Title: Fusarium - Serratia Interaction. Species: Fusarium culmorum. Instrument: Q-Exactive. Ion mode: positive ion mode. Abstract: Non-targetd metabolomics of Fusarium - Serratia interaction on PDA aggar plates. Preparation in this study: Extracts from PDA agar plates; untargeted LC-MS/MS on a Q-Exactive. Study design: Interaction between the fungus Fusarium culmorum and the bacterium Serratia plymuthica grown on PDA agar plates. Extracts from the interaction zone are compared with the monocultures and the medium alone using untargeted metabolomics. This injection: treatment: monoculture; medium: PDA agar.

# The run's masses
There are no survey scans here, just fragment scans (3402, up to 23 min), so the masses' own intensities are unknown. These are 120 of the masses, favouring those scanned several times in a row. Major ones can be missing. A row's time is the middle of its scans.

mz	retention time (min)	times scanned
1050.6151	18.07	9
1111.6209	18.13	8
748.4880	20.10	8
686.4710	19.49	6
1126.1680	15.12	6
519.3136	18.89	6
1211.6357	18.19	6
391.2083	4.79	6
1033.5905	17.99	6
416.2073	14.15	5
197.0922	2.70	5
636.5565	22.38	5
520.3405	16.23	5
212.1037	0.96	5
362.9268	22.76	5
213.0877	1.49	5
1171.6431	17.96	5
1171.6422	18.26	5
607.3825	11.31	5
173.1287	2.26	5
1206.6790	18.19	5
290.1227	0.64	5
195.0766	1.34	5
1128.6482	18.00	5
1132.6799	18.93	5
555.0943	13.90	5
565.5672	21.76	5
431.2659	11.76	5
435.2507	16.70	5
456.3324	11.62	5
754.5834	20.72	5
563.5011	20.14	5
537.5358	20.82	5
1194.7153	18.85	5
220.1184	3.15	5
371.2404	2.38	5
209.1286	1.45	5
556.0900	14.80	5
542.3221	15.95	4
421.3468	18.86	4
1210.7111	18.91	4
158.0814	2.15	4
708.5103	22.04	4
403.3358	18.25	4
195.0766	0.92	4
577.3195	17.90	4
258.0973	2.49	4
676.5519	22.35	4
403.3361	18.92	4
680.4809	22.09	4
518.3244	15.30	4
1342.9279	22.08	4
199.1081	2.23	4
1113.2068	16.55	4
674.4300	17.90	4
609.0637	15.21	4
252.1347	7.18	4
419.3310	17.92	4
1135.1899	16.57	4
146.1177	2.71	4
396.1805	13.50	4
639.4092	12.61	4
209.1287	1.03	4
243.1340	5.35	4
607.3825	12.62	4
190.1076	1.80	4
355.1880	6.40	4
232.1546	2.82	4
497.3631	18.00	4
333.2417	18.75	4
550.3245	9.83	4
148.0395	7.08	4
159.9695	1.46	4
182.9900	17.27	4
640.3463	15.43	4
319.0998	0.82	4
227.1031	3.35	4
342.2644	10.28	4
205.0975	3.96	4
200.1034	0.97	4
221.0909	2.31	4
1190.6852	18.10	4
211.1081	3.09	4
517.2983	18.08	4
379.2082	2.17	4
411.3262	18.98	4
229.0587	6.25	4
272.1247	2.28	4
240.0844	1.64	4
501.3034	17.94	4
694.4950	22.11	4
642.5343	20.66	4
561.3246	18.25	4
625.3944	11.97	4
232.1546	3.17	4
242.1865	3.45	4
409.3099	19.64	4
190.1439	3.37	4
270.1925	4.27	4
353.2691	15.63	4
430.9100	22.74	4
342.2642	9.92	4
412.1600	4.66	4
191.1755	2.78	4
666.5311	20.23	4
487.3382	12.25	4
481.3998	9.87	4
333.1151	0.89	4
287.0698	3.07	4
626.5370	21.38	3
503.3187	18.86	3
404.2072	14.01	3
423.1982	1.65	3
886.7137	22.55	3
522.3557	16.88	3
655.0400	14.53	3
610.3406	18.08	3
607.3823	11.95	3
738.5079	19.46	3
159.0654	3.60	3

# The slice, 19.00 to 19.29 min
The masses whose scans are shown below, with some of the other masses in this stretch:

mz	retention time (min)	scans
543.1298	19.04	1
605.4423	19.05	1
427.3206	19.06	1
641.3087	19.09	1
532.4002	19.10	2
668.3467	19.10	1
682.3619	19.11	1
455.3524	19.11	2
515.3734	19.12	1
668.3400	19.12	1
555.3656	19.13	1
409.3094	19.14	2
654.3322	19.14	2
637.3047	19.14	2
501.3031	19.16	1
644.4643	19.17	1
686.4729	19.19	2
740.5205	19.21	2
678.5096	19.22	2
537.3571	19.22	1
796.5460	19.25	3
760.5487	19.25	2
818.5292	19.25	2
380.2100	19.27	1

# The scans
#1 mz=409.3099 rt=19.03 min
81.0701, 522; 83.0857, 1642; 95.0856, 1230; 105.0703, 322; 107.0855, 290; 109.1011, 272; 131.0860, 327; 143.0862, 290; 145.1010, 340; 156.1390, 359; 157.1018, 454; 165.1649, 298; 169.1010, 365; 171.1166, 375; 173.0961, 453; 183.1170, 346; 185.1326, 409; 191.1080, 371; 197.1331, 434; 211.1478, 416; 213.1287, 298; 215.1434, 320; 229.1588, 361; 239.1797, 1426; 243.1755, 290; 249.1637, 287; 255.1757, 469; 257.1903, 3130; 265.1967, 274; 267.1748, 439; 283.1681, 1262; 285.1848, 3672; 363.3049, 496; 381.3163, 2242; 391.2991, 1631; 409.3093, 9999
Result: The ion is C28H41O2+.
Peak formulas, by exact mass:
- 409.3093: C28H41O2+ precursor
- 391.2991: C28H39O+ (H2O lost)
- 381.3163: C27H41O+ (CO lost)
- 363.3049: C27H39+ (CH2O2 lost)
- 285.1848: C19H25O2+ (C9H16 lost)
- 283.1681: C19H23O2+ (C9H18 lost)
- 267.1748: C19H23O+ (C9H18O lost)
- 265.1967: C20H25+ (C8H16O2 lost)
- 257.1903: C18H25O+ (C10H16O lost)
- 255.1757: C18H23O+ (C10H18O lost)
- 249.1637: C19H21+ (C9H20O2 lost)
- 243.1755: C17H23O+ (C11H18O lost)
- 239.1797: C18H23+ (C10H18O2 lost)
- 229.1588: C16H21O+ (C12H20O lost)
- 215.1434: C15H19O+ (C13H22O lost)
- 213.1287: C15H17O+ (C13H24O lost)
- 211.1478: C16H19+ (C12H22O2 lost)
- 197.1331: C15H17+
- 185.1326: C14H17+
- 183.1170: C14H15+
- 173.0961: C12H13O+
- 171.1166: C13H15+
- 169.1010: C13H13+
- 165.1649: C12H21+
- 157.1018: C12H13+
- 145.1010: C11H13+
- 143.0862: C11H11+
- 131.0860: C10H11+
- 109.1011: C8H13+
- 107.0855: C8H11+
- 105.0703: C8H9+
- 95.0856: C7H11+
- 83.0857: C6H11+
- 81.0701: C6H9+

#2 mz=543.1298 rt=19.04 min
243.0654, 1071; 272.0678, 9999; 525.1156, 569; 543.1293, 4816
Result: The ion is C30H23O10+. Likely class: Naphthopyrans.
Peak formulas, by exact mass:
- 543.1293: C30H23O10+ precursor
- 525.1156: C30H21O9+ (H2O lost)
- 272.0678: C15H12O5+•
- 243.0654: C14H11O4+

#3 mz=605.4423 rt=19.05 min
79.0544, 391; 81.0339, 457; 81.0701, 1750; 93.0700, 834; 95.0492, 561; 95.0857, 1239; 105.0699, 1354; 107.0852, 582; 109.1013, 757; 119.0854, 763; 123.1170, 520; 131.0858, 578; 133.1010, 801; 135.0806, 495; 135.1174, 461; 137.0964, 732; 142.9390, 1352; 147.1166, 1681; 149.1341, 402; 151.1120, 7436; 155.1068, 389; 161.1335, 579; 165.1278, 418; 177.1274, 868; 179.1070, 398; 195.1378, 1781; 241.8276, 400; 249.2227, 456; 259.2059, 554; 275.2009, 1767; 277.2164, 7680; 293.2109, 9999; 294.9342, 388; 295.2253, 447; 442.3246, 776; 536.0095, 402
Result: Tentative composition C36H61O7+.
Peak formulas, by exact mass:
- 295.2253: C18H31O3+
- 293.2109: C18H29O3+
- 277.2164: C18H29O2+
- 275.2009: C18H27O2+
- 259.2059: C18H27O+
- 249.2227: C17H29O+
- 195.1378: C12H19O2+
- 177.1274: C12H17O+
- 165.1278: C11H17O+
- 161.1335: C12H17+
- 151.1120: C10H15O+
- 147.1166: C11H15+
- 137.0964: C9H13O+
- 135.1174: C10H15+
- 135.0806: C9H11O+
- 133.1010: C10H13+
- 131.0858: C10H11+
- 123.1170: C9H15+
- 119.0854: C9H11+
- 109.1013: C8H13+
- 107.0852: C8H11+
- 105.0699: C8H9+
- 95.0857: C7H11+
- 95.0492: C6H7O+
- 93.0700: C7H9+
- 81.0701: C6H9+
- 81.0339: C5H5O+

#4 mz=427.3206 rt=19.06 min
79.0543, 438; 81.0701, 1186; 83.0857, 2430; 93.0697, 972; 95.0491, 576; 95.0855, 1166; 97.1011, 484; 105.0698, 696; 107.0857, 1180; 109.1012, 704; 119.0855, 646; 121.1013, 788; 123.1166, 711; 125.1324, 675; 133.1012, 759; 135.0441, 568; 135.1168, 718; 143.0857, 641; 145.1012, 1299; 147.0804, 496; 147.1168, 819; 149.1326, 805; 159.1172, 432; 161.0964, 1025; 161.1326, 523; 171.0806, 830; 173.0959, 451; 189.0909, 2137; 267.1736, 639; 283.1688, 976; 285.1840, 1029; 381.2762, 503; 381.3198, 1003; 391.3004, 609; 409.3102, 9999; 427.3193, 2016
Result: The ion is C28H43O3+.
Peak formulas, by exact mass:
- 427.3193: C28H43O3+ precursor
- 409.3102: C28H41O2+ (H2O lost)
- 391.3004: C28H39O+ (2 H2O lost)
- 285.1840: C19H25O2+ (C9H18O lost)
- 283.1688: C19H23O2+ (C9H20O lost)
- 267.1736: C19H23O+ (C9H20O2 lost)
- 189.0909: C12H13O2+
- 173.0959: C12H13O+
- 171.0806: C12H11O+
- 161.1326: C12H17+
- 161.0964: C11H13O+
- 159.1172: C12H15+
- 149.1326: C11H17+
- 147.1168: C11H15+
- 147.0804: C10H11O+
- 145.1012: C11H13+
- 143.0857: C11H11+
- 135.1168: C10H15+
- 135.0441: C8H7O2+
- 133.1012: C10H13+
- 125.1324: C9H17+
- 123.1166: C9H15+
- 121.1013: C9H13+
- 119.0855: C9H11+
- 109.1012: C8H13+
- 107.0857: C8H11+
- 105.0698: C8H9+
- 97.1011: C7H13+
- 95.0855: C7H11+
- 95.0491: C6H7O+
- 93.0697: C7H9+
- 83.0857: C6H11+
- 81.0701: C6H9+
- 79.0543: C6H7+

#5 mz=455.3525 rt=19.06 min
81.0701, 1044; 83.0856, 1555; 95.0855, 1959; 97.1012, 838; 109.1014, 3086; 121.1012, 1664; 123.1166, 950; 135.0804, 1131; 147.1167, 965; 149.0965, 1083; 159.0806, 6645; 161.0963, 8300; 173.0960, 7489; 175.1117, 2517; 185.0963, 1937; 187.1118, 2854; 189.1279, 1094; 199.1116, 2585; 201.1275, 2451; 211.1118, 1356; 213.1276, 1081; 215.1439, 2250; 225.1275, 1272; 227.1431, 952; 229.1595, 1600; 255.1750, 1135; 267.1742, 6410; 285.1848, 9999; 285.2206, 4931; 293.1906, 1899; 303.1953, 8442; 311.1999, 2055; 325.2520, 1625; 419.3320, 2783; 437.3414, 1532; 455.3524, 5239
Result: The ion is C30H47O3+.
Peak formulas, by exact mass:
- 455.3524: C30H47O3+ precursor
- 437.3414: C30H45O2+ (H2O lost)
- 419.3320: C30H43O+ (2 H2O lost)
- 325.2520: C23H33O+ (C7H14O2 lost)
- 311.1999: C21H27O2+ (C9H20O lost)
- 303.1953: C19H27O3+ (C11H20 lost)
- 285.2206: C20H29O+ (C10H18O2 lost)
- 285.1848: C19H25O2+ (C11H22O lost)
- 267.1742: C19H23O+ (C11H24O2 lost)
- 255.1750: C18H23O+
- 229.1595: C16H21O+
- 227.1431: C16H19O+
- 225.1275: C16H17O+
- 215.1439: C15H19O+
- 213.1276: C15H17O+
- 211.1118: C15H15O+
- 201.1275: C14H17O+
- 199.1116: C14H15O+
- 189.1279: C13H17O+
- 187.1118: C13H15O+
- 185.0963: C13H13O+
- 175.1117: C12H15O+
- 173.0960: C12H13O+
- 161.0963: C11H13O+
- 159.0806: C11H11O+
- 149.0965: C10H13O+
- 147.1167: C11H15+
- 135.0804: C9H11O+
- 123.1166: C9H15+
- 121.1012: C9H13+
- 109.1014: C8H13+
- 97.1012: C7H13+
- 95.0855: C7H11+
- 83.0856: C6H11+
- 81.0701: C6H9+

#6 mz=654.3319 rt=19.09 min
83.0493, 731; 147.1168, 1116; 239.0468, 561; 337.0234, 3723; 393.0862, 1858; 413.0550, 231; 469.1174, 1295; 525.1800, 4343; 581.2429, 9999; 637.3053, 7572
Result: Tentatively CC(C)(C)c1ccc(OP2(=O)OCC3(CO2)COP(=O)(Oc2ccc(C(C)(C)C)cc2C(C)(C)C)OC3)c(C(C)(C)C)c1 (C33H50O8P2, [M+NH4]+).
Peak formulas, by exact mass:
- 637.3053: C33H51O8P2+ (NH3 lost)
- 581.2429: C29H43O8P2+ (C4H11N lost)
- 525.1800: C25H35O8P2+ (C8H19N lost)
- 469.1174: C21H27O8P2+ (C12H27N lost)
- 393.0862: C15H23O8P2+
- 337.0234: C11H15O8P2+
- 239.0468: C11H12O4P+
- 147.1168: C11H15+
- 83.0493: C5H7O+
Chance of each structure for C33H50O8P2 [M+NH4]+:
- CC(C)(C)c1ccc(OP2(=O)OCC3(CO2)COP(=O)(Oc2ccc(C(C)(C)C)cc2C(C)(C)C)OC3)c(C(C)(C)C)c1 0.66
- something else 0.34

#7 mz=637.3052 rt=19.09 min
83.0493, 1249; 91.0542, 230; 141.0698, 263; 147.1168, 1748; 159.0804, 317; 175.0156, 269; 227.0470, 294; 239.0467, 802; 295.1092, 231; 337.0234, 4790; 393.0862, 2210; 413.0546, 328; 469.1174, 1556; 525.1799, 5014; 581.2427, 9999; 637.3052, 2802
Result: Comes out with scan 6, and the two masses fit one molecule, C33H50O8P2, as [M+NH4]+ there and [M+H]+ here. That would make the ion C33H51O8P2+.
Peak formulas, by exact mass:
- 637.3052: C33H51O8P2+ precursor
- 581.2427: C29H43O8P2+ (C4H8 lost)
- 525.1799: C25H35O8P2+ (C8H16 lost)
- 469.1174: C21H27O8P2+ (C12H24 lost)
- 393.0862: C15H23O8P2+
- 337.0234: C11H15O8P2+
- 239.0467: C11H12O4P+
- 147.1168: C11H15+
- 83.0493: C5H7O+

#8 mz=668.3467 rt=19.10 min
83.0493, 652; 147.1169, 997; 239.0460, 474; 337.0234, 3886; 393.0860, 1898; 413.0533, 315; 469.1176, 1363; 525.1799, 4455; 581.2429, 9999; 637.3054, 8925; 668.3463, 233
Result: Precursor loses CH5N to 637.3054. Low-mass fragments fit 147.1169 C11H15+.

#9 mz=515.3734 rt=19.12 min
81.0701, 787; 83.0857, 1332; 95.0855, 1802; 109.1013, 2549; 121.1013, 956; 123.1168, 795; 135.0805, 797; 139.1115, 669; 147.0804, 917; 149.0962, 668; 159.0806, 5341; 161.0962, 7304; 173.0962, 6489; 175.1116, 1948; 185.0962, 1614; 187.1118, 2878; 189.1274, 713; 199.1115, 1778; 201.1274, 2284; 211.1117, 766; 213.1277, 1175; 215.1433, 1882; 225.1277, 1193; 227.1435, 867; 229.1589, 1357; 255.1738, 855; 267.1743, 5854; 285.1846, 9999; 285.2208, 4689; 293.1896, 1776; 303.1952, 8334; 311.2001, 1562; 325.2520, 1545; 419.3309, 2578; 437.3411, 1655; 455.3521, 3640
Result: The ion is C32H51O5+.
Peak formulas, by exact mass:
- 455.3521: C30H47O3+ (C2H4O2 lost)
- 437.3411: C30H45O2+ (C2H6O3 lost)
- 419.3309: C30H43O+
- 325.2520: C23H33O+ (C9H18O4 lost)
- 311.2001: C21H27O2+
- 303.1952: C19H27O3+
- 285.2208: C20H29O+
- 285.1846: C19H25O2+
- 267.1743: C19H23O+
- 255.1738: C18H23O+
- 229.1589: C16H21O+
- 227.1435: C16H19O+
- 225.1277: C16H17O+
- 215.1433: C15H19O+
- 213.1277: C15H17O+
- 211.1117: C15H15O+
- 201.1274: C14H17O+
- 199.1115: C14H15O+
- 189.1274: C13H17O+
- 187.1118: C13H15O+
- 185.0962: C13H13O+
- 175.1116: C12H15O+
- 173.0962: C12H13O+
- 161.0962: C11H13O+
- 159.0806: C11H11O+
- 149.0962: C10H13O+
- 147.0804: C10H11O+
- 139.1115: C9H15O+
- 135.0805: C9H11O+
- 123.1168: C9H15+
- 121.1013: C9H13+
- 109.1013: C8H13+
- 95.0855: C7H11+
- 83.0857: C6H11+
- 81.0701: C6H9+

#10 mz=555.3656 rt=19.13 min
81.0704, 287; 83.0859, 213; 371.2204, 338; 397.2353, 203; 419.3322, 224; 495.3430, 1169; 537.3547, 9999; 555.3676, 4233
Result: Tentative composition C32H52NaO6+.
Peak formulas, by exact mass:
- 555.3676: C32H52NaO6+ precursor
- 537.3547: C32H50NaO5+ (H2O lost)
- 495.3430: C30H48NaO4+ (C2H4O2 lost)

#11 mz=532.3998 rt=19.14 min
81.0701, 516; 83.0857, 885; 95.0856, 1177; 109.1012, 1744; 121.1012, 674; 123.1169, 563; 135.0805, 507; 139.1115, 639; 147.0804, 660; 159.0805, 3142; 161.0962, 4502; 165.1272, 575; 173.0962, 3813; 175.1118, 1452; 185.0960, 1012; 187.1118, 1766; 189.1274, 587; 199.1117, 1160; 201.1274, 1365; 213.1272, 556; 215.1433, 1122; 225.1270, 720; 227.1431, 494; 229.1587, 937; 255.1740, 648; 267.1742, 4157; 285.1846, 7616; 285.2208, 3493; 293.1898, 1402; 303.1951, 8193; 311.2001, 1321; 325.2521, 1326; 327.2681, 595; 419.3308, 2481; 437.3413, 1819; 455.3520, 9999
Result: Tentative composition C32H54NO5+.
Peak formulas, by exact mass:
- 455.3520: C30H47O3+ (C2H7NO2 lost)
- 437.3413: C30H45O2+
- 419.3308: C30H43O+
- 327.2681: C23H35O+
- 325.2521: C23H33O+
- 303.1951: C19H27O3+
- 285.2208: C20H29O+
- 285.1846: C19H25O2+
- 267.1742: C19H23O+
- 255.1740: C18H23O+
- 229.1587: C16H21O+
- 227.1431: C16H19O+
- 225.1270: C16H17O+
- 215.1433: C15H19O+
- 213.1272: C15H17O+
- 201.1274: C14H17O+
- 199.1117: C14H15O+
- 189.1274: C13H17O+
- 187.1118: C13H15O+
- 185.0960: C13H13O+
- 175.1118: C12H15O+
- 173.0962: C12H13O+
- 165.1272: C11H17O+
- 161.0962: C11H13O+
- 159.0805: C11H11O+
- 147.0804: C10H11O+
- 139.1115: C9H15O+
- 135.0805: C9H11O+
- 123.1169: C9H15+
- 121.1012: C9H13+
- 109.1012: C8H13+
- 95.0856: C7H11+
- 83.0857: C6H11+
- 81.0701: C6H9+

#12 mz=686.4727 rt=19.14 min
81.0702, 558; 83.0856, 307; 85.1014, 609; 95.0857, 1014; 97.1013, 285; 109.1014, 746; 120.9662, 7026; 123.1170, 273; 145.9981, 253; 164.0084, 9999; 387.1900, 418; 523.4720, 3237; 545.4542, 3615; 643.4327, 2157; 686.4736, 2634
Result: C35H70NNaO8P+; most likely C35H70NO8P as [M+Na]+. No structure assigned.
Peak formulas, by exact mass:
- 686.4736: C35H70NNaO8P+ precursor
- 643.4327: C33H65NaO8P+ (C2H5N lost)
- 545.4542: C33H62NaO4+ (C2H8NO4P lost)
- 387.1900: C17H33NaO6P+
- 164.0084: C2H8NNaO4P+
- 109.1014: C8H13+
- 95.0857: C7H11+
- 85.1014: C6H13+
- 81.0702: C6H9+

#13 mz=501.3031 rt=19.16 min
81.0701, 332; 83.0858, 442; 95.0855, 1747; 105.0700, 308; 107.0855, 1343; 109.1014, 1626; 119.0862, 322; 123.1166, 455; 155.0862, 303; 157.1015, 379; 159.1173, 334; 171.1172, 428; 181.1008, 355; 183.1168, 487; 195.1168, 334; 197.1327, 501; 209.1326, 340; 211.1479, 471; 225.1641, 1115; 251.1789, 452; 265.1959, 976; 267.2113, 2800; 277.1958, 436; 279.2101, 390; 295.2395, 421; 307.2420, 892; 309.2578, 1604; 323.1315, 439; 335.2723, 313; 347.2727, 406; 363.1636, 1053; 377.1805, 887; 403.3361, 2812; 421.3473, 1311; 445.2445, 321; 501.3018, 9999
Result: Precursor loses SO3 to 421.3473. Low-mass fragments fit 171.1172 C13H15+, 159.1173 C12H15+, 157.1015 C12H13+, 155.0862 C12H11+, 123.1166 C9H15+, 119.0862 C9H11+, 109.1014 C8H13+, 107.0855 C8H11+, 105.0700 C8H9+, 95.0855 C7H11+, 83.0858 C6H11+, 81.0701 C6H9+. Tentative formulas, best first: C30H45O4S+, score 0.19.

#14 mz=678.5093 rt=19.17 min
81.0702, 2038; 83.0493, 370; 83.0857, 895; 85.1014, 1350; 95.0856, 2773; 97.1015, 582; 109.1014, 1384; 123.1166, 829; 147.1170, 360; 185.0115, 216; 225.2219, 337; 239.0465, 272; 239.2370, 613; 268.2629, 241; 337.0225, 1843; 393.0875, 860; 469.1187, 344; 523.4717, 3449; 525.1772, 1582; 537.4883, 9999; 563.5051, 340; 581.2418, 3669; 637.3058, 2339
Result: [M+H]+ of PE 31:0, C36H72NO8P (rule-based lipid annotation).
Peak formulas, by exact mass:
- 537.4883: C34H65O4+ (C2H8NO4P lost)
- 523.4717: C33H63O4+ (C3H10NO4P lost)
- 239.2370: C16H31O+
- 123.1166: C9H15+
- 109.1014: C8H13+
- 97.1015: C7H13+
- 95.0856: C7H11+
- 85.1014: C6H13+
- 83.0857: C6H11+
- 81.0702: C6H9+

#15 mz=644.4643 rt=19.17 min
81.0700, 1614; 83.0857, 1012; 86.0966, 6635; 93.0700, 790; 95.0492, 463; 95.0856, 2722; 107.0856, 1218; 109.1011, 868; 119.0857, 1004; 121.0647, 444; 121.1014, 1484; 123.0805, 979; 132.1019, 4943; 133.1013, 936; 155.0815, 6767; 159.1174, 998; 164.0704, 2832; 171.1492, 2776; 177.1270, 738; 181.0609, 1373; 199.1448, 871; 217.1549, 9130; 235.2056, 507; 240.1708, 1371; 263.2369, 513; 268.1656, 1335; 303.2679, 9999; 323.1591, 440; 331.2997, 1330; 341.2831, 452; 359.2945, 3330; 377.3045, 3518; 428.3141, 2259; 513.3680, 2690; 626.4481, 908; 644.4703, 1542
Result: C37H62N3O6+; most likely C37H61N3O6 as [M+H]+. No structure assigned.
Peak formulas, by exact mass:
- 644.4703: C37H62N3O6+ precursor
- 513.3680: C31H49N2O4+ (C6H13NO2 lost)
- 377.3045: C24H41O3+
- 359.2945: C24H39O2+
- 341.2831: C24H37O+
- 331.2997: C23H39O+
- 323.1591: C16H23N2O5+
- 303.2679: C21H35O+
- 268.1656: C13H22N3O3+
- 263.2369: C18H31O+
- 240.1708: C12H22N3O2+
- 235.2056: C16H27O+
- 217.1549: C10H21N2O3+
- 199.1448: C10H19N2O2+
- 181.0609: C8H9N2O3+
- 177.1270: C12H17O+
- 171.1492: C9H19N2O+
- 164.0704: C9H10NO2+
- 159.1174: C12H15+
- 155.0815: C7H11N2O2+
- 133.1013: C10H13+
- 132.1019: C6H14NO2+
- 123.0805: C8H11O+
- 121.1014: C9H13+
- 121.0647: C8H9O+
- 119.0857: C9H11+
- 109.1011: C8H13+
- 107.0856: C8H11+
- 95.0856: C7H11+
- 95.0492: C6H7O+
- 93.0700: C7H9+
- 86.0966: C5H12N+
- 83.0857: C6H11+
- 81.0700: C6H9+

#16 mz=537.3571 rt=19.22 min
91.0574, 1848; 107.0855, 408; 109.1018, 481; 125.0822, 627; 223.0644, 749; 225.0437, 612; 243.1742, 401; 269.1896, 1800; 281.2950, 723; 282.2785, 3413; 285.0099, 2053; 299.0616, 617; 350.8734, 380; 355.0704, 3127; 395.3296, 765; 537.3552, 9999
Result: Tentative composition C32H50NaO5+. This ion alone may not settle the call.

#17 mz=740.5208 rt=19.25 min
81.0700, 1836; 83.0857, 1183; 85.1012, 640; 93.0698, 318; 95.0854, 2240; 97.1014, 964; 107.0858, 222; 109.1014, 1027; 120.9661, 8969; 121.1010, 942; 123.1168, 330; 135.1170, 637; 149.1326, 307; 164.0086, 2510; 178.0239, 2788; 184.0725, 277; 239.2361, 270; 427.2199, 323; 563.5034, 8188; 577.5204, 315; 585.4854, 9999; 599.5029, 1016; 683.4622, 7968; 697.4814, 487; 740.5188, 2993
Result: C39H76NNaO8P+; most likely C39H76NO8P as [M+Na]+. No structure assigned. Likely class: Glycerophospholipids.
Peak formulas, by exact mass:
- 740.5188: C39H76NNaO8P+ precursor
- 697.4814: C37H71NaO8P+ (C2H5N lost)
- 683.4622: C36H69NaO8P+ (C3H7N lost)
- 599.5029: C37H68NaO4+ (C2H8NO4P lost)
- 178.0239: C3H10NNaO4P+
- 164.0086: C2H8NNaO4P+
- 135.1170: C10H15+
- 121.1010: C9H13+
- 109.1014: C8H13+
- 97.1014: C7H13+
- 95.0854: C7H11+
- 85.1012: C6H13+
- 83.0857: C6H11+
- 81.0700: C6H9+
Chance of each structure for C39H76NO8P [M+Na]+:
- CCCCCCCC=CCCCCCCCC(=O)OC(COC(=O)CCCCCCCCCCCCCCC)COP(=O)(O)OCCNC (in silico) 0.08
- CCCCCCC=CCCCCCCCCCC(=O)OCC(COP(=O)(O)OCCNC)OC(=O)CCCCCCCCCCCCCC 0.04
- CCCCCCCC=CCCCCCCCC(=O)OCC(COP(=O)(O)OCCNC)OC(=O)CCCCCCCCCCCCCCC (in silico) 0.03
- something else 0.85

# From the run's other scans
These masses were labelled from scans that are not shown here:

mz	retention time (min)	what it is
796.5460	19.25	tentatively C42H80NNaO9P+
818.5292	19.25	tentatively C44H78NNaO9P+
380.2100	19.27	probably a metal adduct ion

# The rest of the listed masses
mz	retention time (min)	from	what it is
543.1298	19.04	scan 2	C30H23O10+
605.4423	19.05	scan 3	tentatively C36H61O7+
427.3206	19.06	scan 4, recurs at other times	C28H43O3+ (perhaps background, or a peak's tail)
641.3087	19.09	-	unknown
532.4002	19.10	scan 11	tentatively C32H54NO5+
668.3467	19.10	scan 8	unknown
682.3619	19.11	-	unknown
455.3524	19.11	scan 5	C30H47O3+
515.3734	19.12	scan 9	C32H51O5+
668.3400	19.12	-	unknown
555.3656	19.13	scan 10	tentatively C32H52NaO6+
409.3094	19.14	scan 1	C28H41O2+
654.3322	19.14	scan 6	tentatively CC(C)(C)c1ccc(OP2(=O)OCC3(CO2)COP(=O)(Oc2ccc(C(C)(C)C)cc2C(C)(C)C)OC3)c(C(C)(C)C)c1, C33H50O8P2 [M+NH4]+, usually a lab contaminant
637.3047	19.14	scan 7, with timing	probably [M+H]+ of the molecule that gives 654.3322 (C33H50O8P2), usually a lab contaminant
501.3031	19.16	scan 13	unknown
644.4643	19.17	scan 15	probably C37H61N3O6 [M+H]+
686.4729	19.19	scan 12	probably C35H70NO8P [M+Na]+
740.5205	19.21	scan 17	probably C39H76NO8P [M+Na]+
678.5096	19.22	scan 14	PE 31:0, C36H72NO8P [M+H]+
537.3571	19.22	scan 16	tentatively C32H50NaO5+
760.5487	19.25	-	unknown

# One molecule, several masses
- At 19.14 min, 2 masses probably come from one molecule, tentatively CC(C)(C)c1ccc(OP2(=O)OCC3(CO2)COP(=O)(Oc2ccc(C(C)(C)C)cc2C(C)(C)C)OC3)c(C(C)(C)C)c1 (C33H50O8P2), usually a lab contaminant: 654.3322 [M+NH4]+ and 637.3047 [M+H]+.